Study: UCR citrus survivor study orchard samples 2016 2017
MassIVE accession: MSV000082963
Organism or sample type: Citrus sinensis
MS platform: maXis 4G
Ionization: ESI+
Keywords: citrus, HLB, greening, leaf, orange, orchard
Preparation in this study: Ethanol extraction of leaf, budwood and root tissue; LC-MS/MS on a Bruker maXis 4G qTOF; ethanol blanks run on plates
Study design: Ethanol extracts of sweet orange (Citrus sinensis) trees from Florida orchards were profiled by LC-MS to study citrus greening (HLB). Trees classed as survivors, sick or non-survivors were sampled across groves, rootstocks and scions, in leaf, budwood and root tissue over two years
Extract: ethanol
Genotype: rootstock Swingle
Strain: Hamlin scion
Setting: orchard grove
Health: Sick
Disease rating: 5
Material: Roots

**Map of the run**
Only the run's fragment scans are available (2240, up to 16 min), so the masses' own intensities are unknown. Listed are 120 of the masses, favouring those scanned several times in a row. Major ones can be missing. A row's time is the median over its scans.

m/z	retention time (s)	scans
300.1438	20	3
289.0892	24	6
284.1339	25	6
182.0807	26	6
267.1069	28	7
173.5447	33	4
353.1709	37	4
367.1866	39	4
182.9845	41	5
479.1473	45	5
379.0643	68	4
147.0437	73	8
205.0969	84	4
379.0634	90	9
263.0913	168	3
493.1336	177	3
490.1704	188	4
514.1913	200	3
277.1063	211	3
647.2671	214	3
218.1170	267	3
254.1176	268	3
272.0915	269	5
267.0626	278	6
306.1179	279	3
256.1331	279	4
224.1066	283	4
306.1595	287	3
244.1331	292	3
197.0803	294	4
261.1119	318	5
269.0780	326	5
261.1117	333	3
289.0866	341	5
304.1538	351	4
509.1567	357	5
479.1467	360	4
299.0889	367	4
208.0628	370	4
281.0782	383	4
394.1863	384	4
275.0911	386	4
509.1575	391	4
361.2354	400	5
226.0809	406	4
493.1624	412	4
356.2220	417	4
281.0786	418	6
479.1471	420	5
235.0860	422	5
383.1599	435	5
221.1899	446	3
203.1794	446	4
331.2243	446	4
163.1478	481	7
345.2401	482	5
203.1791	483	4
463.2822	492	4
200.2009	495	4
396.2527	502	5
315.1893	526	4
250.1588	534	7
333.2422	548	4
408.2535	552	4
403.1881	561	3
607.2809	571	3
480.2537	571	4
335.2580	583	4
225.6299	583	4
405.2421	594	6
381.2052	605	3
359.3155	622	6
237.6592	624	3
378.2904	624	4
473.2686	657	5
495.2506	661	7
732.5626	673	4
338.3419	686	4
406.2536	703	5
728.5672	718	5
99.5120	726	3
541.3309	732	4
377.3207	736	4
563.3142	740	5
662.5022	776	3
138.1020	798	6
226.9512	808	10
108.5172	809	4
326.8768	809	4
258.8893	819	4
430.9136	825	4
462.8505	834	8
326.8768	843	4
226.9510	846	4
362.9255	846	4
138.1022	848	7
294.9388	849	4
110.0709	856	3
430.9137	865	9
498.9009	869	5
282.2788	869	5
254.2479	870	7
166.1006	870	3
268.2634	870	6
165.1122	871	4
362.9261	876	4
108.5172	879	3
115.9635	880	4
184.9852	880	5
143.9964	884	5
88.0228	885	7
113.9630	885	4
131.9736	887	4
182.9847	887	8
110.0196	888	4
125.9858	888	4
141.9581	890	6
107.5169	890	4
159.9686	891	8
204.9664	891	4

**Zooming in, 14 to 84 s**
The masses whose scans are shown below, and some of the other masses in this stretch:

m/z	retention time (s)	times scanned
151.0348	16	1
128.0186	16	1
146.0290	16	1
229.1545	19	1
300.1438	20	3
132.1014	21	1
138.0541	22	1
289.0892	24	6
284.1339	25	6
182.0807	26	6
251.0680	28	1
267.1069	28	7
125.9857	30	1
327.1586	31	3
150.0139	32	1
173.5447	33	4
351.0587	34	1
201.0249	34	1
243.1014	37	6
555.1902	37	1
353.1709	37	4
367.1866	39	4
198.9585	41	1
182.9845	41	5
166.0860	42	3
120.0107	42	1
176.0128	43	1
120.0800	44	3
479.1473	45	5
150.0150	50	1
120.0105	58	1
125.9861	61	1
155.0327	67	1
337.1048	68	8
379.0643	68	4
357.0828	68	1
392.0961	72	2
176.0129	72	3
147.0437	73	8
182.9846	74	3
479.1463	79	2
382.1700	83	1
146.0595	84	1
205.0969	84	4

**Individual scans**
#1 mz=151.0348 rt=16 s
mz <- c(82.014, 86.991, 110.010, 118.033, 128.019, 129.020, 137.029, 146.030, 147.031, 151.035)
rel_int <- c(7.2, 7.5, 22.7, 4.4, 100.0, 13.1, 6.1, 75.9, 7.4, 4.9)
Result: Likely magnesium adduct ion: MgC5H7N2O2+. Confidence 0.56.

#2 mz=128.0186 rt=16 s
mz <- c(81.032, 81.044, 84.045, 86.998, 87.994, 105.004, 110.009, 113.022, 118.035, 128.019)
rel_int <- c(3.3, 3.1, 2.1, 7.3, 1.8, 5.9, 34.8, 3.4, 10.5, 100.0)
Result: Neutral losses: H2O to 110.009. No confident formula. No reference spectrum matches.

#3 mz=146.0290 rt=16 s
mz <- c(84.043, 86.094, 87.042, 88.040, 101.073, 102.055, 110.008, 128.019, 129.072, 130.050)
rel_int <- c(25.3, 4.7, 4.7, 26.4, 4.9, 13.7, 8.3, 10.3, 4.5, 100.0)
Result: Neutral losses: H2O to 128.019. Low-mass fragments fit 88.040 C3H6NO2+. No confident formula. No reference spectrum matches.

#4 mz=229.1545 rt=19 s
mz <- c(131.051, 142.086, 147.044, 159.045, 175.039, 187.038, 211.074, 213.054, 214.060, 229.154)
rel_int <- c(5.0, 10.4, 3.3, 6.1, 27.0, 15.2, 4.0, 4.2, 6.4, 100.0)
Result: Best ion formula, uncertain: C11H21N2O3+. This scan alone may not settle the call.

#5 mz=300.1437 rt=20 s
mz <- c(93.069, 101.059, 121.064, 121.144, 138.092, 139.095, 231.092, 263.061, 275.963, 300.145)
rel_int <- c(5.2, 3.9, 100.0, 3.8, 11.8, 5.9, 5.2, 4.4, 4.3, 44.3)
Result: Ion C14H22NO6+, likely [M+H]+ of C14H21NO6; structure open. This scan alone may not settle the call. Confidence 0.92.
Ranked candidates for C14H21NO6 [M+H]+: NCCc1ccc(OC2OC(CO)C(O)C(O)C2O)cc1 (in silico), p=0.13; other, p=0.87
Peak assignments: 300.145 precursor; 138.092 C8H12NO+; 121.064 C8H9O+; 93.069 C7H9+

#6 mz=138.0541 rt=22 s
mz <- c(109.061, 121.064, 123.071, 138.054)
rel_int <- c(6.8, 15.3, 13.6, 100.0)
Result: Best ion formula, uncertain: C7H8NO2+. This scan alone may not settle the call.

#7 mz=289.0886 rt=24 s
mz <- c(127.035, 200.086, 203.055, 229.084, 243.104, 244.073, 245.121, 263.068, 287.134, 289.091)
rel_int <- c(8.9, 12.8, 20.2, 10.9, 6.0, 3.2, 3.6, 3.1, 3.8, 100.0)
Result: Best ion formula, uncertain: C10H18NaO8+. This scan alone may not settle the call.

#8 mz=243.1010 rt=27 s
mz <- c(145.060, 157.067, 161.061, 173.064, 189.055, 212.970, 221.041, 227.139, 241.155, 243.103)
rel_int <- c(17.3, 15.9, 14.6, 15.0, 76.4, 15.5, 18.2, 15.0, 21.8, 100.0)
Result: Best ion formula, uncertain: C15H15O3+.

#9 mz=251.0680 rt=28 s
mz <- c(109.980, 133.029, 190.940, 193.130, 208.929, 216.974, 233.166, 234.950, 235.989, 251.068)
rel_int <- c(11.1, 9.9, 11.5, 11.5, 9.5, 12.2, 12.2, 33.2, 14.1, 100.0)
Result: The ion is C14H12NaO3+. This ion alone may not settle the call. Much of the strong signal is not assigned to this ion.

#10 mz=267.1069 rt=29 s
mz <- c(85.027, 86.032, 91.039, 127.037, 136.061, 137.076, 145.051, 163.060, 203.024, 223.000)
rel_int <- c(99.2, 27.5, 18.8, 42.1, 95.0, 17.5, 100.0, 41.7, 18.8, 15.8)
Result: Best ion formula, uncertain: C10H19O8+. Much of the strong signal is not assigned to this ion.

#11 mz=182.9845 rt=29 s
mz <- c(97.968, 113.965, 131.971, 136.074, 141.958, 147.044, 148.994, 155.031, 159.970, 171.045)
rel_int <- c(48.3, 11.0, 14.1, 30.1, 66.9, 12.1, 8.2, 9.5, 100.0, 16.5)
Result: Reads as inorganic or metal-containing ion. Confidence 0.80.

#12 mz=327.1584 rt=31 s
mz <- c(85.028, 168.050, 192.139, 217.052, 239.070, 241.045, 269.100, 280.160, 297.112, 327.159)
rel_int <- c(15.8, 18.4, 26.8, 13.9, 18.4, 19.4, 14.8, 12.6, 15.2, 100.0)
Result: The ion is C20H23O4+. This scan alone may not settle the call.

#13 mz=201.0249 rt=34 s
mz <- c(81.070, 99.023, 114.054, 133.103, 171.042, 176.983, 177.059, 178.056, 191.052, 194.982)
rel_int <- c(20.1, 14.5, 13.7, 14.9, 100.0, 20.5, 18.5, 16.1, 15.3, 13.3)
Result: No confident formula. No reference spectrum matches.

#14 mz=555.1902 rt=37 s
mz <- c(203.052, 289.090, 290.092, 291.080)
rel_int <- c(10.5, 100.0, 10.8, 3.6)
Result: Best ion formula, uncertain: C20H36NaO16+. Confidence 0.78.
Peak assignments: 203.052 C6H12NaO6+

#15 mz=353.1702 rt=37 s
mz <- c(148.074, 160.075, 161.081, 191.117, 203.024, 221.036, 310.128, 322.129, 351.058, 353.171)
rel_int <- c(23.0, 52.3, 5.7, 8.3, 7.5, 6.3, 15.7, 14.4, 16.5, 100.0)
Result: [M+H]+ of C17H24N2O6; a weak lead is CNCCc1c[nH]c2ccc(OC3OC(CO)C(O)C(O)C3O)cc12 or something close to it. Confidence 0.58.
Peak assignments: 353.171 precursor; 322.129 C16H20NO6+ (CH5N lost); 310.128 C15H20NO6+ (C2H5N lost); 191.117 C11H15N2O+; 160.075 C10H10NO+; 148.074 C9H10NO+

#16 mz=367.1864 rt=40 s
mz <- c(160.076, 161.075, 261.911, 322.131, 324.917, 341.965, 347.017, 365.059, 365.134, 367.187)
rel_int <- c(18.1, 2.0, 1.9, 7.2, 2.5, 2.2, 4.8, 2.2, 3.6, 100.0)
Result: The ion is C18H27N2O6+. This scan alone may not settle the call.

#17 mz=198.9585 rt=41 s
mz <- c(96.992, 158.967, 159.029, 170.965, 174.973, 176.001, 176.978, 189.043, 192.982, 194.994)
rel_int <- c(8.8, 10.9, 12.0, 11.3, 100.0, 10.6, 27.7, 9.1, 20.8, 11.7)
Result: Reads as inorganic or metal-containing ion. This scan alone may not settle the call. Confidence 0.68.

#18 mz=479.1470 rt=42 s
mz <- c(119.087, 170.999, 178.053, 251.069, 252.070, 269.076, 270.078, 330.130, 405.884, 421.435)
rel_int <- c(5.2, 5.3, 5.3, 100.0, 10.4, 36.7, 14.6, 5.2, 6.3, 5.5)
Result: The ion is C28H24NaO6+. This scan alone may not settle the call. Confidence 0.97.
Peak assignments: 269.076 C14H14NaO4+

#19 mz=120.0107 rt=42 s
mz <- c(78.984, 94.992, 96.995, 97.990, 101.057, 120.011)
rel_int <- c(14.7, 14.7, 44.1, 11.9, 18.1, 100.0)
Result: Best ion formula, uncertain: C3H6NO2S+. This scan alone may not settle the call.

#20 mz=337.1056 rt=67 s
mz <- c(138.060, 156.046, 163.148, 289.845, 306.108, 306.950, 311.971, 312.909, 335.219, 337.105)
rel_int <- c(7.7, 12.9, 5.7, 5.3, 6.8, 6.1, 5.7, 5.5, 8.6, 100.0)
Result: Best ion formula, uncertain: C18H18NaO5+. This scan alone may not settle the call.

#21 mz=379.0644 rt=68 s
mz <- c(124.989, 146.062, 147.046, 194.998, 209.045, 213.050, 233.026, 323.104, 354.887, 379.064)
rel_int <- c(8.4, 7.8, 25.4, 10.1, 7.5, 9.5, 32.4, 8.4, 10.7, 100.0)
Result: Best ion formula, uncertain: C15H16NaO10+. This scan alone may not settle the call.

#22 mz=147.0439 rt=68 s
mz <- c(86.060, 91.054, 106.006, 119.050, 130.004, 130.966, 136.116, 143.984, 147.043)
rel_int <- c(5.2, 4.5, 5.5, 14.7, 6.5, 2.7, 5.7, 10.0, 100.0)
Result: The ion is C9H7O2+.

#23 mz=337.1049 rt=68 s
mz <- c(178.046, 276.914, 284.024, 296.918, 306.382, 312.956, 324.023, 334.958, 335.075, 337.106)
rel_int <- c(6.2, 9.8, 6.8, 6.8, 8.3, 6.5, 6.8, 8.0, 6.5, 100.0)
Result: Best ion formula, uncertain: C18H18NaO5+. This scan alone may not settle the call.

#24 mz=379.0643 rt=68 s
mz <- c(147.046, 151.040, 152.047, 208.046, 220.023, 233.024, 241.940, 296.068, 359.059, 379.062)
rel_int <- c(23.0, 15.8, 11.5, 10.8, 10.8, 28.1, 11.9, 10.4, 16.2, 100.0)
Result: Best ion formula, uncertain: C15H16NaO10+. This scan alone may not settle the call.

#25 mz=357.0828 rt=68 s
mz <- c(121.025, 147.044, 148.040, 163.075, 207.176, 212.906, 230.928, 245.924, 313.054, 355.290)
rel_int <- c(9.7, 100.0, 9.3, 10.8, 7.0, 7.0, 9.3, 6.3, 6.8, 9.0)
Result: [M+H]+ of C15H16O10, probably Coumaroyl + C6H9O8, O=C(C=Cc1ccc(O)cc1)OC(C(=O)O)C(O)C(O)C(O)C(=O)O. This scan alone may not settle the call. Confidence 0.75.
Ranked candidates for C15H16O10 [M+H]+: Coumaroyl + C6H9O8, O=C(C=Cc1ccc(O)cc1)OC(C(=O)O)C(O)C(O)C(O)C(=O)O, p=0.75; other, p=0.25
Peak assignments: 313.054 C13H13O9+ (C2H4O lost); 163.075 C10H11O2+; 147.044 C9H7O2+ coumaroyl acylium

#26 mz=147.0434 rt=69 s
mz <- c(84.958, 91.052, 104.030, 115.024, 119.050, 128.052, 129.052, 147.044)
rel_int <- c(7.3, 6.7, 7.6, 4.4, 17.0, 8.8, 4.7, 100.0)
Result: Best ion formula, uncertain: C9H7O2+.

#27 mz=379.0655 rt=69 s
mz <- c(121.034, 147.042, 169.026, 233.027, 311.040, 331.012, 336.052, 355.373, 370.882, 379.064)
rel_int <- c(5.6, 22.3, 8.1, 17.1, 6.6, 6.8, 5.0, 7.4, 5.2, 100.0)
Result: Comes out with scan 25, and the two masses fit one molecule, C15H16O10, as [M+H]+ there and [M+Na]+ here. The ion is then C15H16NaO10+.

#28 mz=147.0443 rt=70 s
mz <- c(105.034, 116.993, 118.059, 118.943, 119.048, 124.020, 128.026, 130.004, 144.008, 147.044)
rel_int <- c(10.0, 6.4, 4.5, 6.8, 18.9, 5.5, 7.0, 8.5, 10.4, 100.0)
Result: Best ion formula, uncertain: C9H7O2+.

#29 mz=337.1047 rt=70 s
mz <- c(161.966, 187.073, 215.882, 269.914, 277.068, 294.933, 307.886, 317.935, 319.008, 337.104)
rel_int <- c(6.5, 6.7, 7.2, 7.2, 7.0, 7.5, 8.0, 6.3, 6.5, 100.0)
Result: Best ion formula, uncertain: C18H18NaO5+. This scan alone may not settle the call.

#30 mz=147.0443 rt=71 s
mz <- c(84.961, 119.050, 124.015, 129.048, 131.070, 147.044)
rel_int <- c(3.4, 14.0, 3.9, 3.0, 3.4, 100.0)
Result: Best ion formula, uncertain: C9H7O2+. Confidence 0.89.
Peak assignments: 147.044 precursor; 119.050 C8H7O+ (CO lost)

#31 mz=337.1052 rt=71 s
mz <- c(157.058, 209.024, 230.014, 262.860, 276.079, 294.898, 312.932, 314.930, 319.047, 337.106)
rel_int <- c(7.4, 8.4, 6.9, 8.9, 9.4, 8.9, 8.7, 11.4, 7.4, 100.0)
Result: Best ion formula, uncertain: C18H18NaO5+. This scan alone may not settle the call.

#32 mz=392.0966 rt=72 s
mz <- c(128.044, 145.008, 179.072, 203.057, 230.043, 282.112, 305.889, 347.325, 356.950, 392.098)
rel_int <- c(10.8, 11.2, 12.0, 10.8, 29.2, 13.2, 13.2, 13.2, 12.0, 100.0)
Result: Ion C16H19NNaO9+, likely [M+Na]+ of C16H19NO9; structure open. This scan alone may not settle the call. Confidence 0.74.
Ranked candidates for C16H19NO9 [M+Na]+: O=C(O)CC1(OC2OC(CO)C(O)C(O)C2O)C(=O)Nc2ccccc21, p=0.12; other, p=0.88
Peak assignments: 392.098 precursor; 230.043 C10H9NNaO4+

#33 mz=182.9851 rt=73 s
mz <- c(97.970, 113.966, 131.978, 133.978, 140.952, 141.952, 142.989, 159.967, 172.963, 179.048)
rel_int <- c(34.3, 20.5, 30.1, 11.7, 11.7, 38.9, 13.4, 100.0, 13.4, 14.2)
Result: Reads as inorganic or metal-containing ion. This scan alone may not settle the call. Confidence 0.78.

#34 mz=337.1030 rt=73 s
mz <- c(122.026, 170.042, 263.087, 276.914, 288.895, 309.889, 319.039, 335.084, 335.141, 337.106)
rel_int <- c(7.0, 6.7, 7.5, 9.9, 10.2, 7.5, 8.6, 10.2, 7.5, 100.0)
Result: Best ion formula, uncertain: C18H18NaO5+. This ion alone may not settle the call.

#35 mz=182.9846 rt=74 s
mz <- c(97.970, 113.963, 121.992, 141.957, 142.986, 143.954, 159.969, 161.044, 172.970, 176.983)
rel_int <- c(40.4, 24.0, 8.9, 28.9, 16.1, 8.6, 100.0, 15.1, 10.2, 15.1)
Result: Reads as inorganic or metal-containing ion. This scan alone may not settle the call. Confidence 0.78.

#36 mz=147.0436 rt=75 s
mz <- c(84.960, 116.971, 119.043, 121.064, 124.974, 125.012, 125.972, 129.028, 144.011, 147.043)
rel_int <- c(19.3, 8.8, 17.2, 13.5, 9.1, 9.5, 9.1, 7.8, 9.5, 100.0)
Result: Best ion formula, uncertain: C9H7O2+. This scan alone may not settle the call.

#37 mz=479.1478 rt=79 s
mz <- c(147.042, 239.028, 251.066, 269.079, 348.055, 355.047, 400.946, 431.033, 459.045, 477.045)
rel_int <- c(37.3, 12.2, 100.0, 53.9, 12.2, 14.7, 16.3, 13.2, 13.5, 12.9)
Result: Best ion formula, uncertain: C28H24NaO6+. This scan alone may not settle the call. Confidence 0.73.
Peak assignments: 251.066 C14H12NaO3+; 147.042 C7H8NaO2+

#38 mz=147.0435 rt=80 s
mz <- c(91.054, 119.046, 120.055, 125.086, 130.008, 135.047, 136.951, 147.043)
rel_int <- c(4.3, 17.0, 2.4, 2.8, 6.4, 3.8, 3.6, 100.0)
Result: Best ion formula, uncertain: C9H7O2+. This scan alone may not settle the call.

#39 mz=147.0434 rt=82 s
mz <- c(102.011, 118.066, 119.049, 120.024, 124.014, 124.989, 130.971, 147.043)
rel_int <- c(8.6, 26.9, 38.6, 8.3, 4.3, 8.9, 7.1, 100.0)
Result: Best ion formula, uncertain: C9H7O2+.

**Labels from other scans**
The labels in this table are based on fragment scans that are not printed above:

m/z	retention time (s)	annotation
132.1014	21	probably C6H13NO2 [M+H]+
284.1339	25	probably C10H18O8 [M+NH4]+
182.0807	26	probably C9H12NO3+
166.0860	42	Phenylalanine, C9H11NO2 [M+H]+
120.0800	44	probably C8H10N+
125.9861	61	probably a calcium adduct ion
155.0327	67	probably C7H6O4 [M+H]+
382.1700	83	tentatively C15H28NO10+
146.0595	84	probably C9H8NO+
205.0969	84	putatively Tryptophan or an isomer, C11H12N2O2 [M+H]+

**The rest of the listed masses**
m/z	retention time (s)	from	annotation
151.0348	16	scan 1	probably a magnesium adduct ion
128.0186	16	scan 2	not assigned
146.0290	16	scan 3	not assigned
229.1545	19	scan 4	tentatively C11H21N2O3+
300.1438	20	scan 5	probably C14H21NO6 [M+H]+
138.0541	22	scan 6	tentatively C7H8NO2+
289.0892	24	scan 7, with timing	probably [M+Na]+ of the molecule that gives 284.1339 (C10H18O8)
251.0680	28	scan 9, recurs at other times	probably C14H12NaO3+ (the spectrum may be mixed) (perhaps background, or a peak's tail)
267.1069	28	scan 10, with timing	probably [M+H]+ of the molecule that gives 284.1339 (C10H18O8)
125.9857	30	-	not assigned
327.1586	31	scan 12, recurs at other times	probably C20H23O4+ (perhaps background, or a peak's tail)
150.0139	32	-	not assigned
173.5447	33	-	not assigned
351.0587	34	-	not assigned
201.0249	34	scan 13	not assigned
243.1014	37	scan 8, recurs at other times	tentatively C15H15O3+ (perhaps background, or a peak's tail)
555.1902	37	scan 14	tentatively C20H36NaO16+
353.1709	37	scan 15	tentatively CNCCc1c[nH]c2ccc(OC3OC(CO)C(O)C(O)C3O)cc12 or an isomer, C17H24N2O6 [M+H]+
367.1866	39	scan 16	probably C18H27N2O6+
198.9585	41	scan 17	probably an inorganic or metal-containing ion
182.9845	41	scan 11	probably an inorganic or metal-containing ion
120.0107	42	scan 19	tentatively C3H6NO2S+
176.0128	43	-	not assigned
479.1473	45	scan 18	probably C28H24NaO6+
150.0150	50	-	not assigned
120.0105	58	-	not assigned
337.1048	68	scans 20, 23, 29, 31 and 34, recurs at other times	tentatively C18H18NaO5+ (perhaps background, or a peak's tail)
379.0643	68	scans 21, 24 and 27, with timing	probably [M+Na]+ of the molecule that gives 357.0828 (likely Coumaroyl + C6H9O8)
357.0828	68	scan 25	likely Coumaroyl + C6H9O8, C15H16O10 [M+H]+
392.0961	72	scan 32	probably C16H19NO9 [M+Na]+
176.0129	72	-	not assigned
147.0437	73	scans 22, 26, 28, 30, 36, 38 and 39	probably C9H7O2+
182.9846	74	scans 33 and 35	probably an inorganic or metal-containing ion
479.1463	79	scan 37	tentatively C28H24NaO6+

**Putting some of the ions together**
- At 25 s, 3 masses probably come from one molecule, C10H18O8: 284.1339 [M+NH4]+, 267.1069 [M+H]+ and 289.0892 [M+Na]+.
- At 68 s, 2 masses probably come from one molecule, likely Coumaroyl + C6H9O8 (C15H16O10): 357.0828 [M+H]+ and 379.0643 [M+Na]+.